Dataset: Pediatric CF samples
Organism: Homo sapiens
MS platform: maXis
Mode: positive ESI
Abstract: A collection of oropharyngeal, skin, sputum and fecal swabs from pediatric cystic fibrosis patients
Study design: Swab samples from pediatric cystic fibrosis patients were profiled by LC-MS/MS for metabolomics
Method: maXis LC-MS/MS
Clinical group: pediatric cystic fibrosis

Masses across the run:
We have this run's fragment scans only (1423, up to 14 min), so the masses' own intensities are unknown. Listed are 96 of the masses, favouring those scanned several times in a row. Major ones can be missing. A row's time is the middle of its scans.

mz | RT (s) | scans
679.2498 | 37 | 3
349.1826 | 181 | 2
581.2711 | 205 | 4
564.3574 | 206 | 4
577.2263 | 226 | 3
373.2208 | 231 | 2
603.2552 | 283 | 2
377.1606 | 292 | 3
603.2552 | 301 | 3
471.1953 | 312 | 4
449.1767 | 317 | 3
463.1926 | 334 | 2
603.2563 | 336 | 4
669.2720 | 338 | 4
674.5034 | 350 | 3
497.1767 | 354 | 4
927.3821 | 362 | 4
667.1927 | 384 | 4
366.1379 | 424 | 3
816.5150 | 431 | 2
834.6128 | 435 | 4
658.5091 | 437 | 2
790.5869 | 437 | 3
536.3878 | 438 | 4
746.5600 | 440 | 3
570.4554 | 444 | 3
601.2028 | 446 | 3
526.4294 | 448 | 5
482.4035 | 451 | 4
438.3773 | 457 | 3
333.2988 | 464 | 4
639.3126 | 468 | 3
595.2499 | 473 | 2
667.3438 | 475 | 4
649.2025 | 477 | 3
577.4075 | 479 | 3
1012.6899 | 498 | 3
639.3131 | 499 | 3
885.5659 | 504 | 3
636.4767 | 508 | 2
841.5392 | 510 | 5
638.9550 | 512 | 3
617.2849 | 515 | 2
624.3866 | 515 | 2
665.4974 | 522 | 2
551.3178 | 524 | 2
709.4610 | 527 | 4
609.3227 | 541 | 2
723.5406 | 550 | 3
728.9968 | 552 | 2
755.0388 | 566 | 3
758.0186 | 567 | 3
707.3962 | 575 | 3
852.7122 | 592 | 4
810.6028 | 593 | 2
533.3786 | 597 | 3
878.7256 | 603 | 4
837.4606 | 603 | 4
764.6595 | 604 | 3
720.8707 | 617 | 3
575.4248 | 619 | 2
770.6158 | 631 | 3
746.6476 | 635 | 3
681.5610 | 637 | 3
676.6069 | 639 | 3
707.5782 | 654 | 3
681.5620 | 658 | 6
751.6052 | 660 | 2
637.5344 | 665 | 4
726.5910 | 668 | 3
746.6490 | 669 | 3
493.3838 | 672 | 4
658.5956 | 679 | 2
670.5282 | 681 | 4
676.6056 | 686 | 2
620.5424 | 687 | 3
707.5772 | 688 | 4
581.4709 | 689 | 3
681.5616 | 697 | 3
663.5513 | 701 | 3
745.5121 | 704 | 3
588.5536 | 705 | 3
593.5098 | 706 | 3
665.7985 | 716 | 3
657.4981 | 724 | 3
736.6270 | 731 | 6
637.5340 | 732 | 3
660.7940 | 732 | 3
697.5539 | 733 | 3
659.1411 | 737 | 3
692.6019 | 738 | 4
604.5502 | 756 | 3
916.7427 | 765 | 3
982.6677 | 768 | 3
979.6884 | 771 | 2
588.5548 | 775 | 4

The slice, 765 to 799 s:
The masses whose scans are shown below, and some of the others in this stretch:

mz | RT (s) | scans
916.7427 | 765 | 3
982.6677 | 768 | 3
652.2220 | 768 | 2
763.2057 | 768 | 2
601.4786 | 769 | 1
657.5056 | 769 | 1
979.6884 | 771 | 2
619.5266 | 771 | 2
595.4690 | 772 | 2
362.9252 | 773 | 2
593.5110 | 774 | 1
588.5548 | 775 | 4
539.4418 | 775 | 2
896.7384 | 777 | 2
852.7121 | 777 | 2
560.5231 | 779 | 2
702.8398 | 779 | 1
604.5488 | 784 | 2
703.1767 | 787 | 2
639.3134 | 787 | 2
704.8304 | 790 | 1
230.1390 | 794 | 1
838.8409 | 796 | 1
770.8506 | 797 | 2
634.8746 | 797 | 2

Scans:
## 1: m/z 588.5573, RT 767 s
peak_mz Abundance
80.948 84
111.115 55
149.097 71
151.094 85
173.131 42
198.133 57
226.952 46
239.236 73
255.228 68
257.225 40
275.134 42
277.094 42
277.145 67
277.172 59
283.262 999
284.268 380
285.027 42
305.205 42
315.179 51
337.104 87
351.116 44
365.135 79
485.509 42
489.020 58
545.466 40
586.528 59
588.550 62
Ion C35H74NO5+, likely [M+NH4]+ of C35H70O5; structure open. A better scan would help confirm this. Confidence 0.75.
Annotated peaks: 588.550 C35H74NO5+ precursor; 283.262 C18H35O2+; 239.236 C16H31O+
Chance of each structure for C35H70O5 [M+NH4]+: 2-[2-(2-tridecoxyethoxy)ethoxy]ethyl hexadecanoate, CCCCCCCCCCCCCCCC(=O)OCCOCCOCCOCCCCCCCCCCCCC (0.37); something else (0.63)

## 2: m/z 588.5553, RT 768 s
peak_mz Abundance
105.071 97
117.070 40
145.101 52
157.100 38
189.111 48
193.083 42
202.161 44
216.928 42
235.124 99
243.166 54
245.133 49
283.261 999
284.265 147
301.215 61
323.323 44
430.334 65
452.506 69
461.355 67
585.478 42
Ion C35H74NO5+, likely [M+NH4]+ of C35H70O5; structure open. A better scan would help confirm this. Confidence 0.83.
Annotated peaks: 283.261 C18H35O2+; 189.111 C9H17O4+; 145.101 C11H13+
Chance of each structure for C35H70O5 [M+NH4]+: 2-[2-(2-tridecoxyethoxy)ethoxy]ethyl hexadecanoate, CCCCCCCCCCCCCCCC(=O)OCCOCCOCCOCCCCCCCCCCCCC (0.42); something else (0.58)

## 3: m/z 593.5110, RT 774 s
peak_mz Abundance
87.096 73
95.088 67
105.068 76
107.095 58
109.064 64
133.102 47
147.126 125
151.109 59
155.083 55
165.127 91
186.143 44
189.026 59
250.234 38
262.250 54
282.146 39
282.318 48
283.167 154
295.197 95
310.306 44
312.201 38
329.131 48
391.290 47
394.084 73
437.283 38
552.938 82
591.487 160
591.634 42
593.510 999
Elutes with scan 1, and together they fit one molecule, C35H70O5, as [M+NH4]+ there and [M+Na]+ here. The ion is then C35H70NaO5+.

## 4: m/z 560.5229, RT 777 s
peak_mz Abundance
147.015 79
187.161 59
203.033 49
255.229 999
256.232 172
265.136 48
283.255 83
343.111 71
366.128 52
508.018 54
Composition C33H70NO5+; not identified further. A better scan would help confirm this. Some main peaks are unassigned, so the spectrum may be mixed.

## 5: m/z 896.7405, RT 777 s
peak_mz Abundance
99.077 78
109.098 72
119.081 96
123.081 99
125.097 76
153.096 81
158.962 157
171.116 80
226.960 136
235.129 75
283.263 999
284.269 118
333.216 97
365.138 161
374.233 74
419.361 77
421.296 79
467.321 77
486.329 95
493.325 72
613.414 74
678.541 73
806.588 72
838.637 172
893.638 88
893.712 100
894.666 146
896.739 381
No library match. No formula scored well. Low-mass fragments fit 171.116 C13H15+, 119.081 C4H11N2O2+.

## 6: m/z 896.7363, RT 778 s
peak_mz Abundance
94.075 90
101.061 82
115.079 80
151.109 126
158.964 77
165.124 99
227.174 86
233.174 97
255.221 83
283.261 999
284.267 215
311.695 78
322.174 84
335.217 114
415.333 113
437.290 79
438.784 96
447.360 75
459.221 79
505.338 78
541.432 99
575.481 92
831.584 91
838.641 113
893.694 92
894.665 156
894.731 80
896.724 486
Ion formula probably C56H98NO7+. This ion alone may not settle the call.

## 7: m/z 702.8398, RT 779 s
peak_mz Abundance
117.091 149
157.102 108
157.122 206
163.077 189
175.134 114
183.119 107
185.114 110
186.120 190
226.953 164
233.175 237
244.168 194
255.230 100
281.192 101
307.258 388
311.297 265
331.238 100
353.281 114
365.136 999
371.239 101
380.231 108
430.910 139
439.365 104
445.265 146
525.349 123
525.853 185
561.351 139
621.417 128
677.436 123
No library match. No formula scored well. Low-mass fragments fit 157.122 C9H17O2+, 117.091 C6H13O2+.

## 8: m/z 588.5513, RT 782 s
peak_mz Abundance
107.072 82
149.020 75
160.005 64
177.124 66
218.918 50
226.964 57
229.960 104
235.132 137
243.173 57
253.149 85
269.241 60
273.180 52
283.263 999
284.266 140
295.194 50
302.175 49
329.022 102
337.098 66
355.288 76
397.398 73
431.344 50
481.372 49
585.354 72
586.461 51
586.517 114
Ion C35H74NO5+, likely [M+NH4]+ of C35H70O5; structure open. A better scan would help confirm this. Confidence 0.80.
Annotated peaks: 283.263 C18H35O2+
Chance of each structure for C35H70O5 [M+NH4]+: 2-[2-(2-tridecoxyethoxy)ethoxy]ethyl hexadecanoate, CCCCCCCCCCCCCCCC(=O)OCCOCCOCCOCCCCCCCCCCCCC (0.37); something else (0.63)

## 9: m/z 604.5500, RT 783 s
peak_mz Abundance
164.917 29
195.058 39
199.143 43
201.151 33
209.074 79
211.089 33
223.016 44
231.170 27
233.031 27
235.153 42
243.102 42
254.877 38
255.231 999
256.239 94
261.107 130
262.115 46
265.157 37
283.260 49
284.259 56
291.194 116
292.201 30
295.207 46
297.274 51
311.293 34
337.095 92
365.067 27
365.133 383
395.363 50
Ion formula probably C35H74NO6+. Confidence 0.66.
Annotated peaks: 284.259 C17H34NO2+; 255.231 C16H31O2+; 235.153 C11H23O5+
Chance of each structure for C35H70O6 [M+NH4]+: CCCCCCCCCCCCCOCCOCCOCCOCCOC(=O)CCCCCCCCCCCCC (in silico) (0.17); something else (0.83)

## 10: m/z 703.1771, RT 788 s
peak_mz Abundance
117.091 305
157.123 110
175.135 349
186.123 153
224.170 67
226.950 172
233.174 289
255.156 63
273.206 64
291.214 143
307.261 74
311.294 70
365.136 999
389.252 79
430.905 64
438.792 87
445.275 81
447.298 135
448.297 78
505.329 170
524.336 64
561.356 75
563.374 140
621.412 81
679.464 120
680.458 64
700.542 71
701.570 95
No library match. No formula scored well. Low-mass fragments fit 157.123 C9H17O2+, 117.091 C6H13O2+.

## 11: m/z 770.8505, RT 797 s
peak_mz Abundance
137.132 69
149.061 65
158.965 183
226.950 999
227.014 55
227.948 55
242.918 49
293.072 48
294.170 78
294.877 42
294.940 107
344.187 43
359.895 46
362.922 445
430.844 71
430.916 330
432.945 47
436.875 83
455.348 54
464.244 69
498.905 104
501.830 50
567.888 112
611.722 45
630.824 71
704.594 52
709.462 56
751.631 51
Reads as salt cluster ion. A better scan would help confirm this. Confidence 0.88.

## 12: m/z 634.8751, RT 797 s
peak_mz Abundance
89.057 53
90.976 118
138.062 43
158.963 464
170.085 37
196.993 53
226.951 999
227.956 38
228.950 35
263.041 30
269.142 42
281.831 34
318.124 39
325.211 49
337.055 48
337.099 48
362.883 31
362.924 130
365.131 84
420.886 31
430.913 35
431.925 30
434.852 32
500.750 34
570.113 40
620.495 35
Reads as salt cluster ion. Confidence 0.80.

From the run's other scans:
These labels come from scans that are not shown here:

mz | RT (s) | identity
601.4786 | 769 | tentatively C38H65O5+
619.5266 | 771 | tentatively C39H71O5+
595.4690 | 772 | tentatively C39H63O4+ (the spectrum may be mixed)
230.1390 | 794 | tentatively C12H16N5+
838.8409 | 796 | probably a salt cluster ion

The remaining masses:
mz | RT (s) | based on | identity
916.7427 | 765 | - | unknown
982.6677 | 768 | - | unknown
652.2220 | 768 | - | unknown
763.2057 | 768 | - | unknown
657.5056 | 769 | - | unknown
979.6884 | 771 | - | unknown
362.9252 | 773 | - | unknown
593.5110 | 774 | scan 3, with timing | probably [M+Na]+ of the molecule that gives 588.5548 (C35H70O5)
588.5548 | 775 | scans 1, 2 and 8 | probably C35H70O5 [M+NH4]+
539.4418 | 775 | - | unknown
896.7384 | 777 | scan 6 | tentatively C56H98NO7+
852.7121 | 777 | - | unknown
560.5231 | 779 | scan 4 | probably C33H70NO5+ (the spectrum may be mixed)
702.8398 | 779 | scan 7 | unknown
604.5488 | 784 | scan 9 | tentatively C35H74NO6+
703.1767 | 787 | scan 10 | unknown
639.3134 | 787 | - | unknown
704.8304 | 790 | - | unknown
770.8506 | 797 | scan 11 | probably a salt cluster ion
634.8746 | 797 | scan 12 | probably a salt cluster ion

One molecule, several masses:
- At 775 s, 2 masses probably come from one molecule, C35H70O5: 588.5548 [M+NH4]+ and 593.5110 [M+Na]+.